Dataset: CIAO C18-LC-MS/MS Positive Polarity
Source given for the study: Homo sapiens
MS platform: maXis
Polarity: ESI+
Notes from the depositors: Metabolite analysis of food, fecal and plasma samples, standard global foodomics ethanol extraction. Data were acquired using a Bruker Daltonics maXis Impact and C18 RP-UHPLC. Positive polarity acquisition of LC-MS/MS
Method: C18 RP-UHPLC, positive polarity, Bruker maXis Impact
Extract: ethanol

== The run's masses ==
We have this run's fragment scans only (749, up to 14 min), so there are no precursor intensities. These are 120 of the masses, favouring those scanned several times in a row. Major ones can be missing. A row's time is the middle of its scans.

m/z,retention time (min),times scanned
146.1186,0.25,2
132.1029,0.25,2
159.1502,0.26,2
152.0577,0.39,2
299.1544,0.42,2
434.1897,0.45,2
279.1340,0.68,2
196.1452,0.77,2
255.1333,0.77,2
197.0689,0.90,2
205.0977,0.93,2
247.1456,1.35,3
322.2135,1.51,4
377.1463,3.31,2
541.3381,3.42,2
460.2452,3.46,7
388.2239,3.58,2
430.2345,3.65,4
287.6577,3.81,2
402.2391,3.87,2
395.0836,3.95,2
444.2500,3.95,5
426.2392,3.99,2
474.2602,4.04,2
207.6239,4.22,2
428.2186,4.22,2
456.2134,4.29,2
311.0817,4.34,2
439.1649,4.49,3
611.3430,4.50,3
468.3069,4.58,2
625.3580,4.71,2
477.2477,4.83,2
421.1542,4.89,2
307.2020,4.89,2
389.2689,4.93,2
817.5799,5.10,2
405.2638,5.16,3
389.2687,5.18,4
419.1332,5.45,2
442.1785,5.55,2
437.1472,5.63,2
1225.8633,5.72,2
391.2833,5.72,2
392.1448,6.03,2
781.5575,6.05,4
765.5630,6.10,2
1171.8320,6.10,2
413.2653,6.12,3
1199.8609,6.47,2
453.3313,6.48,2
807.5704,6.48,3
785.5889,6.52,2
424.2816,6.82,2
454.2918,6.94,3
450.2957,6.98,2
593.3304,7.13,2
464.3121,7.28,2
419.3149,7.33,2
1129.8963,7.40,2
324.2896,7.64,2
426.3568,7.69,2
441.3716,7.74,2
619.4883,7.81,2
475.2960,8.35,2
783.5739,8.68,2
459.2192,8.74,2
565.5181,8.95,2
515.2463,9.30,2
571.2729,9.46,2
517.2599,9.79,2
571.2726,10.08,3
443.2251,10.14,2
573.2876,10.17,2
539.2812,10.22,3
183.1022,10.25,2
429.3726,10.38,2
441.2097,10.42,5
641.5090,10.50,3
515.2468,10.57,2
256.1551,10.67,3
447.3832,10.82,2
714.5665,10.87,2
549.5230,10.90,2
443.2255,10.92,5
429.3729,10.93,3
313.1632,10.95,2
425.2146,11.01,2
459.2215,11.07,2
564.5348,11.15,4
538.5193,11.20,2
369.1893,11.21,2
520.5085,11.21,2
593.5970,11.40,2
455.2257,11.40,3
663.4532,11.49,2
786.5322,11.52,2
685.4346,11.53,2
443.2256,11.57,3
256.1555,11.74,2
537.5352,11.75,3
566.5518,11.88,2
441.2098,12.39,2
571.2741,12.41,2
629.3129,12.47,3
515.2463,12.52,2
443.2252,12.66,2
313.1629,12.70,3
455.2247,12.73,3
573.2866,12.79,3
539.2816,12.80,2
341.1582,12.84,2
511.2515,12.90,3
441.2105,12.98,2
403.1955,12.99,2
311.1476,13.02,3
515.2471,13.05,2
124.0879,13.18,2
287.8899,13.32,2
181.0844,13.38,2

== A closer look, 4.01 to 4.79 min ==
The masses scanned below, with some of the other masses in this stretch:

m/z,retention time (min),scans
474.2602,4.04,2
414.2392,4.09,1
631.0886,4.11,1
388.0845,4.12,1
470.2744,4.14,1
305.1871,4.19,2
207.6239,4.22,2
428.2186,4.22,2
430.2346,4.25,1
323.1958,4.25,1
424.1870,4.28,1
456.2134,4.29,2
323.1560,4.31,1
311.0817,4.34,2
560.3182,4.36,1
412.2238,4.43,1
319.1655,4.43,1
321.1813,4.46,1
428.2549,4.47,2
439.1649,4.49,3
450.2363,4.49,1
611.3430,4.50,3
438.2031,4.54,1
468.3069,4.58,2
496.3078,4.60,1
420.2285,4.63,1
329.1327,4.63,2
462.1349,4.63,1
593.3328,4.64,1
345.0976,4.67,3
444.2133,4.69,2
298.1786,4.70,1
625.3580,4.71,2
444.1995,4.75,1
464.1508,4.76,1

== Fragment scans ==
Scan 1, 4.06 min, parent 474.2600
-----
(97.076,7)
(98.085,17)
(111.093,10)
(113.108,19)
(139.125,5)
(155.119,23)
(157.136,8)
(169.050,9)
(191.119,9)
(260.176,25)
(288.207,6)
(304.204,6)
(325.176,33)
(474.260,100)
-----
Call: Ion C25H36N3O6+, likely [M+H]+ of C25H35N3O6; structure open.
Peak formulas, by exact mass: m/z 474.260 C25H36N3O6+ (precursor); m/z 325.176 C16H25N2O5+; m/z 304.204 C17H26N3O2+; m/z 288.207 C17H26N3O+; m/z 260.176 C15H22N3O+; m/z 191.119 C11H15N2O+; m/z 169.050 C8H9O4+; m/z 155.119 C8H15N2O+; m/z 113.108 C6H13N2+; m/z 111.093 C6H11N2+; m/z 97.076 C5H9N2+

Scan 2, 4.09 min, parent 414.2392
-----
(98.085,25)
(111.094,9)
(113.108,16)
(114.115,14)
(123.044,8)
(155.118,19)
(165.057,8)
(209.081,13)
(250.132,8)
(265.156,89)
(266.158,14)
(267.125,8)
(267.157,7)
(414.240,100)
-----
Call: Likely Cc1cccc(C)c1NC(=O)CN1CCN(CC(O)COc2ccccc2O)CC1 or a close isomer (C23H31N3O4, [M+H]+). Class: Phenol ethers.
Peak formulas, by exact mass: m/z 414.240 C23H32N3O4+ (precursor); m/z 265.156 C14H21N2O3+; m/z 165.057 C9H9O3+; m/z 155.118 C8H15N2O+; m/z 113.108 C6H13N2+

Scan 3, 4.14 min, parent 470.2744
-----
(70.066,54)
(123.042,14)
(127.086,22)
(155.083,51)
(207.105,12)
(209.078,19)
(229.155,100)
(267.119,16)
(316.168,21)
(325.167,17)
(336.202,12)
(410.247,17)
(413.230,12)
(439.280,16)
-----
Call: By mass alone: 70.066 C4H8N+.

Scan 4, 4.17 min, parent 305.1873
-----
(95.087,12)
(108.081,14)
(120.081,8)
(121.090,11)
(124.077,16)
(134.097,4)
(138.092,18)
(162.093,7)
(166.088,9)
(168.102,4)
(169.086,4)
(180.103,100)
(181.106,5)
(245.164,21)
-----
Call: The ion is C17H25N2O3+.
Peak formulas, by exact mass: m/z 245.164 C15H21N2O+; m/z 180.103 C10H14NO2+; m/z 169.086 C9H13O3+; m/z 166.088 C9H12NO2+; m/z 162.093 C10H12NO+; m/z 138.092 C8H12NO+; m/z 124.077 C7H10NO+; m/z 120.081 C8H10N+; m/z 108.081 C7H10N+; m/z 95.087 C7H11+

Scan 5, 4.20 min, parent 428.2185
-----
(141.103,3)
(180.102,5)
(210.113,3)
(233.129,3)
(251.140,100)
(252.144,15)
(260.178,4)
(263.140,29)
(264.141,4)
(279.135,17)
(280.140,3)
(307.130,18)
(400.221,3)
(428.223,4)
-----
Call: Ion C23H30N3O5+, likely [M+H]+ of C23H29N3O5; structure open.
Peak formulas, by exact mass: m/z 428.223 C23H30N3O5+ (precursor); m/z 307.130 C15H19N2O5+; m/z 279.135 C14H19N2O4+; m/z 263.140 C14H19N2O3+; m/z 251.140 C13H19N2O3+; m/z 180.102 C10H14NO2+

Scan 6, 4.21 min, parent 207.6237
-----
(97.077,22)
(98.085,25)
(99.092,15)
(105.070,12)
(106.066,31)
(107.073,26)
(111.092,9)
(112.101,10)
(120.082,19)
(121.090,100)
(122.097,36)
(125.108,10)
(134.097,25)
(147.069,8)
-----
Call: Unassigned.

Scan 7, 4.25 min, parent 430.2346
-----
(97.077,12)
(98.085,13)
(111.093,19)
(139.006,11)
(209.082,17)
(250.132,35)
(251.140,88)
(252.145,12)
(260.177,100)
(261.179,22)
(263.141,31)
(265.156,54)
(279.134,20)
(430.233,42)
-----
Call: Ion C23H32N3O5+, likely [M+H]+ of C23H31N3O5; structure open. This scan alone may not settle the call.
Peak formulas, by exact mass: m/z 430.233 C23H32N3O5+ (precursor); m/z 279.134 C14H19N2O4+; m/z 265.156 C14H21N2O3+; m/z 263.141 C14H19N2O3+; m/z 260.177 C15H22N3O+; m/z 251.140 C13H19N2O3+; m/z 111.093 C6H11N2+; m/z 97.077 C5H9N2+

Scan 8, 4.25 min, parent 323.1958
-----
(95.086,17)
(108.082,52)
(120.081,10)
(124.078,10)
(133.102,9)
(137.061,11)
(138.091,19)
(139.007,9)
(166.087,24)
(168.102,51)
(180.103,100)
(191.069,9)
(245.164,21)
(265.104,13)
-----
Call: Best ion formula, uncertain: C17H27N2O4+.
Peak formulas, by exact mass: m/z 245.164 C15H21N2O+; m/z 180.103 C10H14NO2+; m/z 168.102 C9H14NO2+; m/z 166.087 C9H12NO2+; m/z 138.091 C8H12NO+; m/z 137.061 C8H9O2+; m/z 133.102 C10H13+; m/z 120.081 C8H10N+; m/z 108.082 C7H10N+; m/z 95.086 C7H11+

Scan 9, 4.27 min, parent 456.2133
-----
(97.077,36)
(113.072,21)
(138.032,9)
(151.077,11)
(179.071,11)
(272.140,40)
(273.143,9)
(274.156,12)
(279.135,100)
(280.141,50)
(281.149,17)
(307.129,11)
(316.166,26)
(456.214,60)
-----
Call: Best ion formula, uncertain: C24H30N3O6+.
Peak formulas, by exact mass: m/z 456.214 C24H30N3O6+ (precursor); m/z 316.166 C17H22N3O3+; m/z 307.129 C15H19N2O5+; m/z 281.149 C14H21N2O4+; m/z 279.135 C14H19N2O4+; m/z 274.156 C15H20N3O2+; m/z 272.140 C15H18N3O2+; m/z 179.071 C10H11O3+; m/z 151.077 C9H11O2+; m/z 113.072 C5H9N2O+; m/z 97.077 C5H9N2+

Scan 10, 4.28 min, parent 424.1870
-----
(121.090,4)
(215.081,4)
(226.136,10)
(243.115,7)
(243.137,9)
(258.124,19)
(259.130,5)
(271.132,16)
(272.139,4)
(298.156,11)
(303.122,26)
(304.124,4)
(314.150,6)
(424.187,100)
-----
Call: Ranked ion formulas (unconfirmed): C23H26N3O5+ 0.34.

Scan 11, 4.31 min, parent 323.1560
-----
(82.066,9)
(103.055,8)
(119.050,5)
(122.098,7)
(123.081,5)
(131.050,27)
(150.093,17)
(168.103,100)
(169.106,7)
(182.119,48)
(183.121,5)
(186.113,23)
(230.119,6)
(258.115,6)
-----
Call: By mass alone: 122.098 C8H12N+, 103.055 C8H7+, 82.066 C5H8N+.

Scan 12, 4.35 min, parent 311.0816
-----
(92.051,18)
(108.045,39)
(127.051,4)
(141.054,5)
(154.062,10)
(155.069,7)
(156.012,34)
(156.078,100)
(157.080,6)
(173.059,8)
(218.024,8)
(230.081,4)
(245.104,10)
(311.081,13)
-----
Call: Likely Sulfadimethoxine, COc1cc(NS(=O)(=O)c2ccc(N)cc2)nc(OC)n1 (C12H14N4O4S, [M+H]+).
Candidates for C12H14N4O4S [M+H]+, with the chance of each: Sulfadimethoxine, COc1cc(NS(=O)(=O)c2ccc(N)cc2)nc(OC)n1 79%; sulphamoprine, COc1cc(OC)nc(NS(=O)(=O)c2ccc(N)cc2)n1 9%; Sulfadoxine, COc1ncnc(NS(=O)(=O)c2ccc(N)cc2)c1OC 5%; not listed 7%
Peak formulas, by exact mass: m/z 311.081 C12H15N4O4S+ (precursor); m/z 245.104 C12H13N4O2+; m/z 218.024 C6H8N3O4S+ from *S(=O)(=O)Nc1cc(OC)nc(OC)n1; m/z 156.078 C6H10N3O2+ from *Nc1cc(OC)nc(OC)n1; m/z 156.012 C6H6NO2S+ from *S(=O)(=O)c1ccc(N)cc1; m/z 154.062 C6H8N3O2+ from *Nc1cc(OC)nc(OC)n1; m/z 141.054 C7H9O3+; m/z 108.045 C6H6NO+; m/z 92.051 C6H6N+ from *c1ccc(N)cc1

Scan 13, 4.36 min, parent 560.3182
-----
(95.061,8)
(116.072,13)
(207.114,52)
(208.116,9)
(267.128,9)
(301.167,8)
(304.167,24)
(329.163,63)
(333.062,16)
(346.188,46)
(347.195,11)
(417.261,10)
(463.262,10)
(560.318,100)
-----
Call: By mass alone: 116.072 C5H10NO2+, 95.061 C5H7N2+.

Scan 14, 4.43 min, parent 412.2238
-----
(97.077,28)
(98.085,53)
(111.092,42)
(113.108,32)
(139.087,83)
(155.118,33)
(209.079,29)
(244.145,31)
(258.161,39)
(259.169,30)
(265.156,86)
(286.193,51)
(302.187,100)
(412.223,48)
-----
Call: By mass alone: 113.108 C6H13N2+, 111.092 C6H11N2+, 97.077 C5H9N2+. Ranked ion formulas (unconfirmed): C23H30N3O4+ 0.17.

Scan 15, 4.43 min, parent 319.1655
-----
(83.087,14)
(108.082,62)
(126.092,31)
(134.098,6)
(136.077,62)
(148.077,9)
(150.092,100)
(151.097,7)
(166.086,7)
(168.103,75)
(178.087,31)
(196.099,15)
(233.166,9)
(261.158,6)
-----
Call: Best ion formula, uncertain: C17H23N2O4+.
Peak formulas, by exact mass: m/z 261.158 C15H21N2O2+; m/z 233.166 C14H21N2O+; m/z 196.099 C10H14NO3+; m/z 178.087 C10H12NO2+; m/z 168.103 C9H14NO2+; m/z 166.086 C9H12NO2+; m/z 150.092 C9H12NO+; m/z 148.077 C9H10NO+; m/z 136.077 C8H10NO+; m/z 134.098 C9H12N+; m/z 126.092 C7H12NO+; m/z 108.082 C7H10N+; m/z 83.087 C6H11+

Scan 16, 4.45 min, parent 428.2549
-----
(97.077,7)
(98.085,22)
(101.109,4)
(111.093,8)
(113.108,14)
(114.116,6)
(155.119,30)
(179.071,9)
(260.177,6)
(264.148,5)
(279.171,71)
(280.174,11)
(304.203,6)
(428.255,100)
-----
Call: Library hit: Ranolazine; C24H33N3O4; [M+H]+; COc1ccccc1OCC(O)CN1CCN(CC(=O)Nc2c(C)cccc2C)CC1.
Peak formulas, by exact mass: m/z 428.255 C24H34N3O4+ (precursor); m/z 304.203 C17H26N3O2+ from *CC(O)CN1CCN(CC(=O)Nc2c(C)cccc2C)CC1; m/z 279.171 C15H23N2O3+ from *CN1CCN(CC(O)COc2ccccc2OC)CC1; m/z 260.177 C15H22N3O+ from *CN1CCN(CC(=O)Nc2c(C)cccc2C)CC1; m/z 179.071 C10H11O3+; m/z 155.119 C8H15N2O+; m/z 113.108 C6H13N2+; m/z 111.093 C6H11N2+; m/z 101.109 C5H13N2+; m/z 97.077 C5H9N2+

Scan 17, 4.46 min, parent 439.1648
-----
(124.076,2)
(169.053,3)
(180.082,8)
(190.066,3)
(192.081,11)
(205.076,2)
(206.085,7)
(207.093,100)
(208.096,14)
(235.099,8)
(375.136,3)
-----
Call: Tentatively CC(O)CCc1nc(Cl)c(CO)n1Cc1ccc(-c2ccccc2-c2nn[nH]n2)cc1 or a related isomer (C22H23ClN6O2, [M+H]+).
Candidates for C22H23ClN6O2 [M+H]+, with the chance of each: CC(O)CCc1nc(Cl)c(CO)n1Cc1ccc(-c2ccccc2-c2nn[nH]n2)cc1 41%; CCCC(O)c1nc(Cl)c(CO)n1Cc1ccc(-c2ccccc2-c2nn[nH]n2)cc1 6%; not listed 53%
Peak formulas, by exact mass: m/z 192.081 C14H10N+; m/z 180.082 C13H10N+

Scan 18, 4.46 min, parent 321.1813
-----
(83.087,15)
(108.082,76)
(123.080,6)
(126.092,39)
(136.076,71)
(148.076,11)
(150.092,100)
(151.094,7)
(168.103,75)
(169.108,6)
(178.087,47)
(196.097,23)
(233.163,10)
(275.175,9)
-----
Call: Ion C17H25N2O4+, likely [M+H]+ of C17H24N2O4; structure open.
Peak formulas, by exact mass: m/z 275.175 C16H23N2O2+; m/z 196.097 C10H14NO3+; m/z 178.087 C10H12NO2+; m/z 168.103 C9H14NO2+; m/z 150.092 C9H12NO+; m/z 148.076 C9H10NO+; m/z 136.076 C8H10NO+; m/z 126.092 C7H12NO+; m/z 108.082 C7H10N+; m/z 83.087 C6H11+

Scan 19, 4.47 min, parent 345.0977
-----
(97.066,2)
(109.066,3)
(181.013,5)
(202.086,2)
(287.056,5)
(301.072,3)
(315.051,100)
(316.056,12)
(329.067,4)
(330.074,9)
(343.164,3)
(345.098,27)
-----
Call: Ion C18H17O7+, likely [M+H]+ of C18H16O7; structure open.
Peak formulas, by exact mass: m/z 345.098 C18H17O7+ (precursor); m/z 329.067 C17H13O7+; m/z 315.051 C16H11O7+; m/z 287.056 C15H11O6+; m/z 181.013 C8H5O5+

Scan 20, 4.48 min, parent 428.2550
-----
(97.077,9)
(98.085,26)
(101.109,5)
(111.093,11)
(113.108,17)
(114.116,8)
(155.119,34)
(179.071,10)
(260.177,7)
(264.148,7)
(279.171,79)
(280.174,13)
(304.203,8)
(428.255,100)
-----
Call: Ranolazine, C24H33N3O4, [M+H]+, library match (level 2). SMILES COc1ccccc1OCC(O)CN1CCN(CC(=O)Nc2c(C)cccc2C)CC1.
Peak formulas, by exact mass: m/z 428.255 C24H34N3O4+ (precursor); m/z 304.203 C17H26N3O2+ from *CC(O)CN1CCN(CC(=O)Nc2c(C)cccc2C)CC1; m/z 279.171 C15H23N2O3+ from *CN1CCN(CC(O)COc2ccccc2OC)CC1; m/z 260.177 C15H22N3O+ from *CN1CCN(CC(=O)Nc2c(C)cccc2C)CC1; m/z 179.071 C10H11O3+; m/z 155.119 C8H15N2O+; m/z 113.108 C6H13N2+; m/z 111.093 C6H11N2+; m/z 101.109 C5H13N2+; m/z 97.077 C5H9N2+

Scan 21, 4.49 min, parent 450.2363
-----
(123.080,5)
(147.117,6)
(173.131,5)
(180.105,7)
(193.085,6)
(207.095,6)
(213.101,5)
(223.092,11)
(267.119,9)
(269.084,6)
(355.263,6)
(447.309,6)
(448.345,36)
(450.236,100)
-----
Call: Appears at about the same time as scan 16, and the two masses fit one molecule, C24H33N3O4, as [M+H]+ there and [M+Na]+ here. That would make the ion C24H33N3NaO4+.
Peak formulas, by exact mass: m/z 450.236 C24H33N3NaO4+ (precursor); m/z 269.084 C16H13O4+; m/z 267.119 C21H15+; m/z 213.101 C11H14N2NaO+; m/z 147.117 C11H15+

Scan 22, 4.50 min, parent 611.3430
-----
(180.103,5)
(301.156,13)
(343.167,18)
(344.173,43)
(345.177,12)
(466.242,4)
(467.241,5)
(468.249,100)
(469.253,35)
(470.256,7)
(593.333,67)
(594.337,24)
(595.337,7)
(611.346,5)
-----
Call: Ion C33H47N4O7+, likely [M+H]+ of C33H46N4O7; structure open.
Candidates for C33H46N4O7 [M+H]+, with the chance of each: CCC1C(C=C2NC(Cc3[nH]c(CC4NC(=O)C(C(C)O)=C4C)c(C)c3CCC(=O)O)=C(CCC(=O)O)C2C)NC(=O)C1C 6%; CC=C1C(O)NC(Cc2[nH]c(C=c3[nH]c(=C(O)C4NC(=O)C(C)C4CC)c(C)c3CCC(=O)O)c(CCC(=O)O)c2C)C1C 6%; not listed 88%
Peak formulas, by exact mass: m/z 611.346 C33H47N4O7+ (precursor); m/z 593.333 C33H45N4O6+; m/z 468.249 C26H34N3O5+; m/z 467.241 C28H35O6+; m/z 466.242 C31H32NO3+; m/z 344.173 C16H26NO7+; m/z 343.167 C19H23N2O4+; m/z 301.156 C17H21N2O3+; m/z 180.103 C10H14NO2+

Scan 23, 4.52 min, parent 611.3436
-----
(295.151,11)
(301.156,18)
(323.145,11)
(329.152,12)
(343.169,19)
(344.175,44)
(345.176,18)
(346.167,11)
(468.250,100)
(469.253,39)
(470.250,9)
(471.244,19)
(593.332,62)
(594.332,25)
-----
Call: Ion C33H47N4O7+, likely [M+H]+ of C33H46N4O7; structure open. Class: Tetrapyrroles and derivatives.
Candidates for C33H46N4O7 [M+H]+, with the chance of each: CCC1C(C=C2NC(Cc3[nH]c(CC4NC(=O)C(C(C)O)=C4C)c(C)c3CCC(=O)O)=C(CCC(=O)O)C2C)NC(=O)C1C 6%; CC=C1C(O)NC(Cc2[nH]c(C=c3[nH]c(=C(O)C4NC(=O)C(C)C4CC)c(C)c3CCC(=O)O)c(CCC(=O)O)c2C)C1C 6%; not listed 88%
Peak formulas, by exact mass: m/z 593.332 C33H45N4O6+; m/z 468.250 C26H34N3O5+; m/z 346.167 C19H24NO5+; m/z 323.145 C24H19O+; m/z 301.156 C17H21N2O3+

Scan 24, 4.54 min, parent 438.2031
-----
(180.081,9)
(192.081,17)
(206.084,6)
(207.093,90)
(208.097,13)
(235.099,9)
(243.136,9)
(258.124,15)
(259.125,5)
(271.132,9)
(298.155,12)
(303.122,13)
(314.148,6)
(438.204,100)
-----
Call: [M+H]+ of C22H26F3N3O3; best candidate, uncertain: CC(Cc1cc2c(c(C(N)=O)c1)NCC2)NCCOc1ccccc1OCC(F)(F)F. This scan alone may not settle the call.
Candidates for C22H26F3N3O3 [M+H]+, with the chance of each: CC(Cc1cc2c(c(C(N)=O)c1)NCC2)NCCOc1ccccc1OCC(F)(F)F 58%; not listed 42%
Peak formulas, by exact mass: m/z 438.204 C22H27F3N3O3+ (precursor); m/z 243.136 C14H18F3+

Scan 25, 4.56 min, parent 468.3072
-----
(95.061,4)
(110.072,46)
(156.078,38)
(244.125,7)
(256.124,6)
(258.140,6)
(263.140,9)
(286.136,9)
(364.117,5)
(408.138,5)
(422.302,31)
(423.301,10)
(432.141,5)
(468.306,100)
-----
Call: Ion C24H42N3O6+, likely [M+H]+ of C24H41N3O6; structure open.
Peak formulas, by exact mass: m/z 468.306 C24H42N3O6+ (precursor); m/z 422.302 C23H40N3O4+; m/z 263.140 C14H19N2O3+; m/z 156.078 C6H10N3O2+; m/z 110.072 C5H8N3+; m/z 95.061 C5H7N2+

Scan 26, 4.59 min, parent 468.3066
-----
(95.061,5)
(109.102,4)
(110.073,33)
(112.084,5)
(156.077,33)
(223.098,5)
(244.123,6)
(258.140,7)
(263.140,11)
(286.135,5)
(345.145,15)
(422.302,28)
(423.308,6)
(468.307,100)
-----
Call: Ion C24H42N3O6+, likely [M+H]+ of C24H41N3O6; structure open. This scan alone may not settle the call.
Peak formulas, by exact mass: m/z 468.307 C24H42N3O6+ (precursor); m/z 422.302 C23H40N3O4+; m/z 263.140 C14H19N2O3+; m/z 223.098 C12H15O4+; m/z 156.077 C6H10N3O2+; m/z 110.073 C5H8N3+; m/z 109.102 C8H13+; m/z 95.061 C5H7N2+

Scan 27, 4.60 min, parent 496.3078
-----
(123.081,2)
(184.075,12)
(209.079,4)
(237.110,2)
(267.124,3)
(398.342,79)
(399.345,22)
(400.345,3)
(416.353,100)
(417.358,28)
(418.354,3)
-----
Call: Best ion formula, uncertain: C27H46NO5S+. Class: Steroids and steroid derivatives.
Candidates for C27H45NO5S [M+H]+, with the chance of each: CC(C)CCCC(C)C1CCC2C3CC(=NO)C4=CC(OS(=O)(=O)O)CCC4(C)C3CCC12C 10%; CC1CCC2C(C)C3CCC4C(CC5C4CC(O)C4CC(OS(=O)(=O)O)CCC45C)C3CN2C1 (in silico) 5%; not listed 85%
Peak formulas, by exact mass: m/z 416.353 C27H46NO2+; m/z 398.342 C27H44NO+

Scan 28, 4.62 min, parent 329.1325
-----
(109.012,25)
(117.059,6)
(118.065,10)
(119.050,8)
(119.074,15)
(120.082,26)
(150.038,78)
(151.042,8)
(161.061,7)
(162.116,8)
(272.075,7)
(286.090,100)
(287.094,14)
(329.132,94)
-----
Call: Likely 3-methyl-4-(2-piperazin-1-ylphenyl)sulfanylbenzoic acid, Cc1cc(C(=O)O)ccc1Sc1ccccc1N1CCNCC1 (C18H20N2O2S, [M+H]+). Class: Diazinanes.
Candidates for C18H20N2O2S [M+H]+, with the chance of each: 3-methyl-4-(2-piperazin-1-ylphenyl)sulfanylbenzoic acid, Cc1cc(C(=O)O)ccc1Sc1ccccc1N1CCNCC1 73%; not listed 27%
Peak formulas, by exact mass: m/z 329.132 C18H21N2O2S+ (precursor); m/z 286.090 C16H16NO2S+; m/z 272.075 C15H14NO2S+; m/z 161.061 C10H9O2+; m/z 150.038 C8H8NS+; m/z 120.082 C8H10N+; m/z 119.050 C8H7O+; m/z 118.065 C8H8N+; m/z 109.012 C6H5S+

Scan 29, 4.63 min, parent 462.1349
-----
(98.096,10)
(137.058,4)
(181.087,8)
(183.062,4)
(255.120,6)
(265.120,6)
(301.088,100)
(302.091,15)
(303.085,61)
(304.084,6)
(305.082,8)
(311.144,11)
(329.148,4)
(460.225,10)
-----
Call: By mass alone: 98.096 C6H12N+. Ranked ion formulas (unconfirmed): C17H24N3O12+ 0.19.

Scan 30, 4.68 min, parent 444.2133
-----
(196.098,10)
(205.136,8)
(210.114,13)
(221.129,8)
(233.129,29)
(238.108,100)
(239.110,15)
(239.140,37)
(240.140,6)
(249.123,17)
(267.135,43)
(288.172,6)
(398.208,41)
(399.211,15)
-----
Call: Precursor loses CH2O2 to 398.208. Ranked ion formulas (unconfirmed): C23H30N3O6+ 0.67. If right, neutral C23H29N3O6, [M+H]+. Assuming C23H30N3O6+: assigned product ions: 398.208 C22H28N3O4+, 288.172 C16H22N3O2+, 267.135 C13H19N2O4+, 249.123 C13H17N2O3+, 240.140 C16H18NO+, 239.140 C12H19N2O3+, 238.108 C12H16NO4+, 233.129 C13H17N2O2+, 221.129 C12H17N2O2+, 210.114 C11H16NO3+, 205.136 C12H17N2O+, 196.098 C10H14NO3+.

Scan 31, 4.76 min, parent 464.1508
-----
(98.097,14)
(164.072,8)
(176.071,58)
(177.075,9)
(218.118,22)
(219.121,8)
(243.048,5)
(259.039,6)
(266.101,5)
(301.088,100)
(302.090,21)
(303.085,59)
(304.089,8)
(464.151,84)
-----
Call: [M+H]+ of C23H27Cl2N3O3; best candidate, uncertain: O=C1CCc2ccc(OCCCCN3CCN(c4ccc(O)c(Cl)c4Cl)CC3)cc2N1.
Candidates for C23H27Cl2N3O3 [M+H]+, with the chance of each: O=C1CCc2ccc(OCCCCN3CCN(c4ccc(O)c(Cl)c4Cl)CC3)cc2N1 57%; O=C1CCc2ccc(OCCCCN3CC[N+]([O-])(c4cccc(Cl)c4Cl)CC3)cc2N1 6%; O=C1CCc2ccc(OCCCC[N+]3([O-])CCN(c4cccc(Cl)c4Cl)CC3)cc2N1 5%; not listed 32%
Peak formulas, by exact mass: m/z 464.151 C23H28Cl2N3O3+ (precursor); m/z 301.088 C14H19Cl2N2O+; m/z 259.039 C11H13Cl2N2O+; m/z 243.048 C11H13Cl2N2+; m/z 218.118 C13H16NO2+; m/z 176.071 C10H10NO2+; m/z 164.072 C9H10NO2+; m/z 98.097 C6H12N+

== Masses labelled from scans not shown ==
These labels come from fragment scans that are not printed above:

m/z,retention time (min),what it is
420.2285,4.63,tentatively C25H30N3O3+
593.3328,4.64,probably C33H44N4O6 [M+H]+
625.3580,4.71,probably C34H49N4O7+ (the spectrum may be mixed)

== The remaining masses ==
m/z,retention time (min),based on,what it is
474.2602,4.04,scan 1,probably C25H35N3O6 [M+H]+
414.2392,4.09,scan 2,"likely Cc1cccc(C)c1NC(=O)CN1CCN(CC(O)COc2ccccc2O)CC1 or an isomer, C23H31N3O4 [M+H]+"
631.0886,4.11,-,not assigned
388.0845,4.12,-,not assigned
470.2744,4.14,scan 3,not assigned
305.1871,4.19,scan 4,C17H25N2O3+
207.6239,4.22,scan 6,not assigned
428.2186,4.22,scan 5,probably C23H29N3O5 [M+H]+
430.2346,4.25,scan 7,probably C23H31N3O5 [M+H]+
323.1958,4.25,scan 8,tentatively C17H27N2O4+
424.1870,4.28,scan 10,not assigned
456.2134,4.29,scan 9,tentatively C24H30N3O6+
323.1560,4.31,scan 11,not assigned
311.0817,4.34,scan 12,"likely Sulfadimethoxine, C12H14N4O4S [M+H]+, often an added standard"
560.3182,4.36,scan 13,not assigned
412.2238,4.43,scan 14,not assigned
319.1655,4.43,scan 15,tentatively C17H23N2O4+
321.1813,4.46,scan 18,probably C17H24N2O4 [M+H]+
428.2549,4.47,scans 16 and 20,"putatively Ranolazine, C24H33N3O4 [M+H]+"
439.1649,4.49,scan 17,"tentatively CC(O)CCc1nc(Cl)c(CO)n1Cc1ccc(-c2ccccc2-c2nn[nH]n2)cc1 or an isomer, C22H23ClN6O2 [M+H]+"
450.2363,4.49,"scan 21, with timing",probably [M+Na]+ of the molecule that gives 428.2549 (putatively Ranolazine)
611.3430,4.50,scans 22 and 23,probably C33H46N4O7 [M+H]+
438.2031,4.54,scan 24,"tentatively CC(Cc1cc2c(c(C(N)=O)c1)NCC2)NCCOc1ccccc1OCC(F)(F)F, C22H26F3N3O3 [M+H]+"
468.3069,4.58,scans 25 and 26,probably C24H41N3O6 [M+H]+
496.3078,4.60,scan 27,tentatively C27H46NO5S+
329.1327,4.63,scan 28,"likely 3-methyl-4-(2-piperazin-1-ylphenyl)sulfanylbenzoic acid, C18H20N2O2S [M+H]+"
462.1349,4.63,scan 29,not assigned
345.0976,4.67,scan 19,probably C18H16O7 [M+H]+
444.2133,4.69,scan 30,not assigned
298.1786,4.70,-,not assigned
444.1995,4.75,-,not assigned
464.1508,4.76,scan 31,"tentatively O=C1CCc2ccc(OCCCCN3CCN(c4ccc(O)c(Cl)c4Cl)CC3)cc2N1, C23H27Cl2N3O3 [M+H]+"

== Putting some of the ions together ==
- At 4.47 min, 2 masses probably come from one molecule, putatively Ranolazine (C24H33N3O4): 428.2549 [M+H]+ and 450.2363 [M+Na]+.